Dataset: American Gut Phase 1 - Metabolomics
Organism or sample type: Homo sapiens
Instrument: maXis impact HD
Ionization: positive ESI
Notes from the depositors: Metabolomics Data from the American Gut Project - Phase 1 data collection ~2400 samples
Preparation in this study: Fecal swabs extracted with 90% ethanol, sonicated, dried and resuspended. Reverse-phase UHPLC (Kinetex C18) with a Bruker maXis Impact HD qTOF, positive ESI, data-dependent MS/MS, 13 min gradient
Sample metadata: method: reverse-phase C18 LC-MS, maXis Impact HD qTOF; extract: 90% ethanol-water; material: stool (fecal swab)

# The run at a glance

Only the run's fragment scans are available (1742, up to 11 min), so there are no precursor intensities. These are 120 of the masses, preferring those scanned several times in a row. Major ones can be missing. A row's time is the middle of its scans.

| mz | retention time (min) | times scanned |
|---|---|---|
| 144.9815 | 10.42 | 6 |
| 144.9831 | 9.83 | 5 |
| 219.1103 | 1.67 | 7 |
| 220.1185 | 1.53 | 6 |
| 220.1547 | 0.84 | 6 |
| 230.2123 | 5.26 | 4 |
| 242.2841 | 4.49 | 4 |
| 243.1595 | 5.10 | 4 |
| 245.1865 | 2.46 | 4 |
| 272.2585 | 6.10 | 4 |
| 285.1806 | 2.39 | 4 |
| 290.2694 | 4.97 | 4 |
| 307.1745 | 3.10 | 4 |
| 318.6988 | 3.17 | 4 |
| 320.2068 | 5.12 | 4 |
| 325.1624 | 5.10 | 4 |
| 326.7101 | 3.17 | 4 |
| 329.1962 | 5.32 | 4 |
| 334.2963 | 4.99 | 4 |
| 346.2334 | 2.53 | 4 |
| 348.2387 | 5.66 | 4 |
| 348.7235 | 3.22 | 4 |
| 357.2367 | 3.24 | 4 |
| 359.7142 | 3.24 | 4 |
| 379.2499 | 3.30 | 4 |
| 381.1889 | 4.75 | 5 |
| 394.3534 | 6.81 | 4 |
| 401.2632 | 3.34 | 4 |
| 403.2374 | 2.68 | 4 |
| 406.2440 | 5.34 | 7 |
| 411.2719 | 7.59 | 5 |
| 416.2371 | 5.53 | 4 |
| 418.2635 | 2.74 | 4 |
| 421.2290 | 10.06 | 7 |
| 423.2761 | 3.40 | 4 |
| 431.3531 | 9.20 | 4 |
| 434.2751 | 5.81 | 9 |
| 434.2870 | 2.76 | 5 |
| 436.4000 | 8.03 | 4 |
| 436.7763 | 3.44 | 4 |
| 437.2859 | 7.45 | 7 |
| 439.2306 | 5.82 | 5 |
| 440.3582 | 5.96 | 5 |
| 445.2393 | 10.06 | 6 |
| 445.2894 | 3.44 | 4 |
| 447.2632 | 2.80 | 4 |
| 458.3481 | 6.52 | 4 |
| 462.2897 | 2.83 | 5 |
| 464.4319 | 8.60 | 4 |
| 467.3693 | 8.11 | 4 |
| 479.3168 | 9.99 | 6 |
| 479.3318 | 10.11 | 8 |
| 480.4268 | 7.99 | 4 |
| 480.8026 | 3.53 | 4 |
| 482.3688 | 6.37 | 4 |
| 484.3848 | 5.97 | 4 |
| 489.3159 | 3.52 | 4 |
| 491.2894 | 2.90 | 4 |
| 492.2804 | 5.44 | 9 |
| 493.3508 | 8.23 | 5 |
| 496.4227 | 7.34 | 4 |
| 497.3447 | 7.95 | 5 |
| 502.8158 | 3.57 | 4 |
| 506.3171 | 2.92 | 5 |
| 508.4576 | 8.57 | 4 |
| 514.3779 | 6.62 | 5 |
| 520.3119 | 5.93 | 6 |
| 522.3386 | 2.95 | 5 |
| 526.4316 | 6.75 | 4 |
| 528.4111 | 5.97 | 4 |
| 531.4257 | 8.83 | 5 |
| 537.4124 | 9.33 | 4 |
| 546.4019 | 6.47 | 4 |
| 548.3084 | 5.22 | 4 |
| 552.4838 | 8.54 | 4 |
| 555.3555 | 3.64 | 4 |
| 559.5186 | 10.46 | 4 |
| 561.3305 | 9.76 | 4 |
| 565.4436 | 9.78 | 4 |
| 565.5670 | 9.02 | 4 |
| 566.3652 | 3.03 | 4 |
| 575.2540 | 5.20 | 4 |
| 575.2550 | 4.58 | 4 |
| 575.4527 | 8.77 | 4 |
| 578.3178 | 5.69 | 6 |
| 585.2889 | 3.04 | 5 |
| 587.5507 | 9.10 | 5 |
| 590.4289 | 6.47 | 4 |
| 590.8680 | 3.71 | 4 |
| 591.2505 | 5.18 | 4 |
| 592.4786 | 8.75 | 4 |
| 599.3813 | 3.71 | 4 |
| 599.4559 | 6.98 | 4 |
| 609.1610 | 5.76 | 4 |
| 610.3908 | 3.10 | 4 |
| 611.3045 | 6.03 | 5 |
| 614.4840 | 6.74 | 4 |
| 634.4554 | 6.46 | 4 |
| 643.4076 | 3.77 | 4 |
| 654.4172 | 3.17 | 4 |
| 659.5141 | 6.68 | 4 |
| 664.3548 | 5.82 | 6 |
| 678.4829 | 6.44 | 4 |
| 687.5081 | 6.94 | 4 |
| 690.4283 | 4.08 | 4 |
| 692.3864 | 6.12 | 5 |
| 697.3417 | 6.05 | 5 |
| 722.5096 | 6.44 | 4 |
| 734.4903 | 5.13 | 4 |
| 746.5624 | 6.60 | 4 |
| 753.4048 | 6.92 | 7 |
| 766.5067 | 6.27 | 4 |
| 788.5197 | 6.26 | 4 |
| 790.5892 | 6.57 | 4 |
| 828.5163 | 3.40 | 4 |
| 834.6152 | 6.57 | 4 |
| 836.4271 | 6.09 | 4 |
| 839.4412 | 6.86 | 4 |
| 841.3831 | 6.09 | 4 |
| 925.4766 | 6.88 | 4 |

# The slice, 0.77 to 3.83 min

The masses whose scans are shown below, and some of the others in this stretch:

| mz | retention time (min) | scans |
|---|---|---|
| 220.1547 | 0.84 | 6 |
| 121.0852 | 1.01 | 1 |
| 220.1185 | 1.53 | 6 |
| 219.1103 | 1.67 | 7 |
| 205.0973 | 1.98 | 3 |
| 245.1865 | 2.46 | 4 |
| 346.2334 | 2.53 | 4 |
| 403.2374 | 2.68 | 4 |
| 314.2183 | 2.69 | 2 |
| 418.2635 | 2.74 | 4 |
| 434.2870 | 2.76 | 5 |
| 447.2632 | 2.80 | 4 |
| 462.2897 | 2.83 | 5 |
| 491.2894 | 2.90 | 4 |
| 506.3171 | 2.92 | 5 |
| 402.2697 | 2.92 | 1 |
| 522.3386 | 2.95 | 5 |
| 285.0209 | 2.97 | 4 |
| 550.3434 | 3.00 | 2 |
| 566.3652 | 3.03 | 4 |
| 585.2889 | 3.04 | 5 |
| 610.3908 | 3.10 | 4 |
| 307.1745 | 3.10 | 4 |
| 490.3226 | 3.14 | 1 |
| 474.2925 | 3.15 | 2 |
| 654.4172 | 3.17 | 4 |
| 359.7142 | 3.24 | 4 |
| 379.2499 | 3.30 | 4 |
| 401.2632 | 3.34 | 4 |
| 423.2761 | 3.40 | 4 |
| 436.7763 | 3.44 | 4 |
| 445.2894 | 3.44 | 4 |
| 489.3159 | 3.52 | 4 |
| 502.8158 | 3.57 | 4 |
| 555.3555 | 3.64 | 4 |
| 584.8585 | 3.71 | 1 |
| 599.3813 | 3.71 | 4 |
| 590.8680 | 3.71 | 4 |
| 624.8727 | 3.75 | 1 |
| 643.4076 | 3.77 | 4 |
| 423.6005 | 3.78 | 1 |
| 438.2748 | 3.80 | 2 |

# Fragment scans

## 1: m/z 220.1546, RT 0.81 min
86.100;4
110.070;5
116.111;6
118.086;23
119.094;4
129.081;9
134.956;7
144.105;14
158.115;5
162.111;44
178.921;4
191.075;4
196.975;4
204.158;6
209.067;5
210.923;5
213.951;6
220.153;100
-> Ion formula probably C10H22NO4+.

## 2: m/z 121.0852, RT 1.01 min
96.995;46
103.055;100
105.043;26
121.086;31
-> Ion formula probably C5H13O3+. Possibly formed in the source.

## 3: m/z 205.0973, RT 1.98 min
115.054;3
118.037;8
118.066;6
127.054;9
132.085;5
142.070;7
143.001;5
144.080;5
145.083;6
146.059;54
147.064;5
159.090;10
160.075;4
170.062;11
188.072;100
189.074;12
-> [M+H]+ of Tryptophan (C11H12N2O2); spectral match. NC(Cc1c[nH]c2ccccc12)C(=O)O Ambiguous: O=C(O)CNCc1c[nH]c2ccccc12 fits too. Belongs to Organoheterocyclic compounds / Indoles and derivatives.
Annotated peaks:
  144.080: C10H10N+ (loss of CH3NO2)
  146.059: C9H8NO+ (loss of C2H5NO)
  159.090: C10H11N2+ (loss of CH2O2)
  160.075: C10H10NO+ (loss of CH3NO)

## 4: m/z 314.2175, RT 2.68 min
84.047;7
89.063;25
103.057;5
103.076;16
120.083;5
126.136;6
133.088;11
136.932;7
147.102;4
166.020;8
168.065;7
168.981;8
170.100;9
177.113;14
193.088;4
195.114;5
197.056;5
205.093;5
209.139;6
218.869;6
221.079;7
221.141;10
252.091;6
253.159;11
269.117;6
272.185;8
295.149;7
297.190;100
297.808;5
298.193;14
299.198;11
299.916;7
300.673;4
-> Ion formula probably C13H32NO7+. The call may need more than this one scan. (p = 0.68).
Annotated peaks:
  103.076: C5H11O2+
  147.102: C7H15O3+
  209.139: C9H21O5+
  297.190: C13H29O7+ (loss of NH3)
Possible structures for C13H28O7 [M+NH4]+ (probability):
  hexaethylene glycol monomethyl ether, COCCOCCOCCOCCOCCOCCO (0.21)
  OCCCOCCOCCOCCOCCOCCO (0.04)
  none of these (0.75)

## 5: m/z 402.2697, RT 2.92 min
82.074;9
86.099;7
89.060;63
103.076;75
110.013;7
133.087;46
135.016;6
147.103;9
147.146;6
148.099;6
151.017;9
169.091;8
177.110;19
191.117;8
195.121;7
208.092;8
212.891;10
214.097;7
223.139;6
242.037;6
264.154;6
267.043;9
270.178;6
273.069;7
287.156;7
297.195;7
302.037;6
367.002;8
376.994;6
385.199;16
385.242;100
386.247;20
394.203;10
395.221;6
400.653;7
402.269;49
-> Ion formula probably C17H40NO9+.

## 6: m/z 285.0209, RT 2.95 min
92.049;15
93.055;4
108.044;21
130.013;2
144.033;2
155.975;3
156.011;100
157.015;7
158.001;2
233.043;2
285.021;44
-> [M+H]+, C10H9ClN4O2S, Nc1ccc(S(=O)(=O)Nc2ccc(Cl)nn2)cc1, Sulfachloropyridazine [level 2] Ambiguous: Sulfaclozine (Nc1ccc(S(=O)(=O)Nc2cncc(Cl)n2)cc1) fits too. Compound class: Benzenoids / Benzene and substituted derivatives.
Annotated peaks:
  92.049: C6H6N+
  108.044: C6H6NO+
  156.011: C6H6NO2S+
  285.021: C10H10ClN4O2S+ (precursor)

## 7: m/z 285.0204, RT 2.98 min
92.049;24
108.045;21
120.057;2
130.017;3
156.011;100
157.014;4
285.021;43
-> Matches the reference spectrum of Sulfachloropyridazine. Formula C10H9ClN4O2S, ion [M+H]+, structure O=S(=O)(Nc1ccc(Cl)nn1)c1ccc(N)cc1. The spectrum does not separate it from Sulfaclozine (Nc1ccc(S(=O)(=O)Nc2cncc(Cl)n2)cc1). Compound class: Benzenoids / Benzene and substituted derivatives.
Annotated peaks:
  92.049: C6H6N+
  108.045: C6H6NO+
  130.017: C4H5ClN3+
  156.011: C6H6NO2S+
  285.021: C10H10ClN4O2S+ (precursor)

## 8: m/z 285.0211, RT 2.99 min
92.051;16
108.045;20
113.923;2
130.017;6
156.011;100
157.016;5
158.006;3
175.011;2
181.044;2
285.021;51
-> C10H9ClN4O2S, seen as [M+H]+. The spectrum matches Sulfachloropyridazine, Nc1ccc(S(=O)(=O)Nc2ccc(Cl)nn2)cc1 (MSI level 2). Ambiguous: Sulfaclozine (Nc1ccc(S(=O)(=O)Nc2cncc(Cl)n2)cc1) fits too. Compound class: Benzene and substituted derivatives.
Annotated peaks:
  108.045: C6H6NO+
  156.011: C6H6NO2S+
  285.021: C10H10ClN4O2S+ (precursor)

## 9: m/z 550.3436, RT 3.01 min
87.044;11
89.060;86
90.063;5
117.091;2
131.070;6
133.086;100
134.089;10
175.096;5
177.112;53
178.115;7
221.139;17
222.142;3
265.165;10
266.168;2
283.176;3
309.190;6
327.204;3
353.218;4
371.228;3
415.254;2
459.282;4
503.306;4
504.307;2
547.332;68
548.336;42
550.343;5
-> Ion C23H52NO13+, likely [M+NH4]+ of C23H48O13; structure open. (p = 0.99). Class: Organooxygen compounds.
Annotated peaks:
  87.044: C4H7O2+
  89.060: C4H9O2+
  131.070: C6H11O3+
  175.096: C8H15O4+
  221.139: C10H21O5+
  265.165: C12H25O6+
Possible structures for C23H48O13 [M+NH4]+ (probability):
  OCCOCCOCCOCCOCCOCCOCCOCCOCCOCCOCCOCO (in silico) (0.06)
  OCCOCCOCCOCCOCCOCCOCCOCCOCCOCCOCC(O)CO (in silico) (0.05)
  none of these (0.89)

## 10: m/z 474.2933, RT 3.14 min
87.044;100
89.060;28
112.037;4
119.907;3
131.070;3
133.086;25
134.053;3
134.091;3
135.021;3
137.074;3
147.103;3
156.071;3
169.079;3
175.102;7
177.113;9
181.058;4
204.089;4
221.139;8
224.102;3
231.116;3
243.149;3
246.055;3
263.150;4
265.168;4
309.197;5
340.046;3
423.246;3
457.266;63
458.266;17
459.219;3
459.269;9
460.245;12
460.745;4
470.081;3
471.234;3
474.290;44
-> Ion C20H44NO11+, likely [M+NH4]+ of C20H40O11; structure open. (p = 0.94). Class: Organooxygen compounds.
Annotated peaks:
  87.044: C4H7O2+
  89.060: C4H9O2+
  221.139: C10H21O5+
  457.266: C20H41O11+ (loss of NH3)
  474.290: C20H44NO11+ (precursor)
Possible structures for C20H40O11 [M+NH4]+ (probability):
  CC(=O)OCCOCCOCCOCCOCCOCCOCCOCCOCCO (in silico) (0.20)
  none of these (0.80)

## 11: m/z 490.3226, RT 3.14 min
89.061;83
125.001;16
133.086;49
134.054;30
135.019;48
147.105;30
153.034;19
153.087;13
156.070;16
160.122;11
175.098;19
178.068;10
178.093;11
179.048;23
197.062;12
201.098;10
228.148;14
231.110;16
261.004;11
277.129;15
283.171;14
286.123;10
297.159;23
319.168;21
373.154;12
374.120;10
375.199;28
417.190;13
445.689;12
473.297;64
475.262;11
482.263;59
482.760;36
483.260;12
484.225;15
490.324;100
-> The ion is C21H48NO11+. This scan alone may not settle the call.

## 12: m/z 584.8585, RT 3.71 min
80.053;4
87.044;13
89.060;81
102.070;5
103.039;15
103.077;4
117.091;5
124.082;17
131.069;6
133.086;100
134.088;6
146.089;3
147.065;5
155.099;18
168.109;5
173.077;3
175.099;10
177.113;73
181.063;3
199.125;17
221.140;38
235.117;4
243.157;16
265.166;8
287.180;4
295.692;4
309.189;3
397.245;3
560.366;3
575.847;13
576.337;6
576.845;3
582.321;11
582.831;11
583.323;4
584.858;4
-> Small ions: 117.091 C6H13O2+, 103.039 C4H7O3+, 89.060 C4H9O2+, 87.044 C4H7O2+. Possible markers: 89.060 (polyethylene glycol unit). No confident formula. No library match.

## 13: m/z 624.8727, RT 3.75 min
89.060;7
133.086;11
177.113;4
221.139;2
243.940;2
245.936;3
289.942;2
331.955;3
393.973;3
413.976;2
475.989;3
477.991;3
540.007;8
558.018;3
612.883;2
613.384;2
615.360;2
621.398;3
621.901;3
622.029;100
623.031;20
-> Small ions: 89.060 C4H9O2+. No confident formula. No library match.

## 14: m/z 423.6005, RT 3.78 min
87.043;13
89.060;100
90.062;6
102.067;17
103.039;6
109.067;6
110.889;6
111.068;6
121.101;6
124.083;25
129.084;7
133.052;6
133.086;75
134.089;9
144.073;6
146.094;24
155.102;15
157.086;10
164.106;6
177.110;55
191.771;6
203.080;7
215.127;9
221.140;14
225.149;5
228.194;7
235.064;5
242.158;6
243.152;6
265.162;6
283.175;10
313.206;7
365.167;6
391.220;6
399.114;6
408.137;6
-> Small ions: 121.101 C9H13+, 103.039 C4H7O3+, 89.060 C4H9O2+, 87.043 C4H7O2+. Possible markers: 89.060 (polyethylene glycol unit). No confident formula. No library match.

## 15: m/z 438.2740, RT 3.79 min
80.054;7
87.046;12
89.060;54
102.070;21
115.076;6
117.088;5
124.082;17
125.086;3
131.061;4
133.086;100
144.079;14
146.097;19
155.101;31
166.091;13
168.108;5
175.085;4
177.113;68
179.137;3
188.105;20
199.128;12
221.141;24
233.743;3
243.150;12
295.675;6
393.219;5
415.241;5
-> Small ions: 146.097 C10H12N+, 115.076 C6H11O2+, 89.060 C4H9O2+. Possible markers: 89.060 (polyethylene glycol unit). No confident formula. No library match.

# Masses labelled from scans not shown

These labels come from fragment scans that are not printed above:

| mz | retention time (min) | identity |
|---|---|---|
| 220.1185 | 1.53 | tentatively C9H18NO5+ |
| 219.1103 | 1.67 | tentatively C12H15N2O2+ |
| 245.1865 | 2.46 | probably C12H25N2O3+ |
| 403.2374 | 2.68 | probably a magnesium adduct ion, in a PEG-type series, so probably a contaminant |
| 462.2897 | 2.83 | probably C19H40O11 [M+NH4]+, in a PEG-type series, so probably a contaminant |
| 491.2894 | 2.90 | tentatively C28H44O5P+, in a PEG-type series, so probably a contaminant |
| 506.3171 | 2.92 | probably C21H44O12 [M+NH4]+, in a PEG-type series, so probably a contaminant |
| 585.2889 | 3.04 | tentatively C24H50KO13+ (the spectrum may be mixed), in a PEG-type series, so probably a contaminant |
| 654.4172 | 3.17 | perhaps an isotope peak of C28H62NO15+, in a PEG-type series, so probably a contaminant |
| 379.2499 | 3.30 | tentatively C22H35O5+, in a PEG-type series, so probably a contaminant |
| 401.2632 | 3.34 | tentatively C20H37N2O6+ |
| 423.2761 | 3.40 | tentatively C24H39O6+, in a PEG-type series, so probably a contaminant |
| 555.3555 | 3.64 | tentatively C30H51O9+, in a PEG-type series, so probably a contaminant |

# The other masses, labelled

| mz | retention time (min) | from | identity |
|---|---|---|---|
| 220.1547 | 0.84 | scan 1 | tentatively C10H22NO4+ |
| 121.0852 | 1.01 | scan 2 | tentatively C5H13O3+ |
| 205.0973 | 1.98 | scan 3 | putatively Tryptophan or an isomer, C11H12N2O2 [M+H]+ |
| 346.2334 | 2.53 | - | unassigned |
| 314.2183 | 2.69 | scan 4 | tentatively C13H32NO7+ |
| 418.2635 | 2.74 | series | likely a PEG-type polymer or detergent, one of a series 44.026 Da apart in neutral mass |
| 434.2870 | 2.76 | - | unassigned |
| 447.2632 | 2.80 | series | likely a PEG-type polymer or detergent, one of a series 44.026 Da apart in neutral mass |
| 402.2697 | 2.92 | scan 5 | tentatively C17H40NO9+ |
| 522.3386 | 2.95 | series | likely a PEG-type polymer or detergent, one of a series 44.026 Da apart in neutral mass |
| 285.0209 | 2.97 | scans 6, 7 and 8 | putatively Sulfachloropyridazine or an isomer, C10H9ClN4O2S [M+H]+, often an added standard |
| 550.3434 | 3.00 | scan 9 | probably C23H48O13 [M+NH4]+, in a PEG-type series, so probably a contaminant |
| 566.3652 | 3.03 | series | likely a PEG-type polymer or detergent, one of a series 44.026 Da apart in neutral mass |
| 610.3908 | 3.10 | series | likely a PEG-type polymer or detergent, one of a series 44.026 Da apart in neutral mass |
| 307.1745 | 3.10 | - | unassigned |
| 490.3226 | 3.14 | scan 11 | probably C21H48NO11+ |
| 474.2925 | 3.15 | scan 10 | probably C20H40O11 [M+NH4]+, in a PEG-type series, so probably a contaminant |
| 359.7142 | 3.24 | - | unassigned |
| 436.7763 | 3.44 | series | likely a PEG-type polymer or detergent, one of a series 44.026 Da apart in neutral mass |
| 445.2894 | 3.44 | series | likely a PEG-type polymer or detergent, one of a series 44.026 Da apart in neutral mass |
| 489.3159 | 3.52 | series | likely a PEG-type polymer or detergent, one of a series 44.026 Da apart in neutral mass |
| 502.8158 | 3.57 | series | likely a PEG-type polymer or detergent, one of a series 44.026 Da apart in neutral mass |
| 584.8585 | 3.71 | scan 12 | unassigned |
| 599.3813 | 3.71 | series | likely a PEG-type polymer or detergent, one of a series 44.026 Da apart in neutral mass |
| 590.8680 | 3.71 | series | likely a PEG-type polymer or detergent, one of a series 44.026 Da apart in neutral mass |
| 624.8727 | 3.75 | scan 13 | unassigned |
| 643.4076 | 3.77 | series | likely a PEG-type polymer or detergent, one of a series 44.026 Da apart in neutral mass |
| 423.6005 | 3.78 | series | likely a PEG-type polymer or detergent, one of a series 44.026 Da apart in neutral mass |
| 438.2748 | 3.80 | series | likely a PEG-type polymer or detergent, one of a series 44.026 Da apart in neutral mass |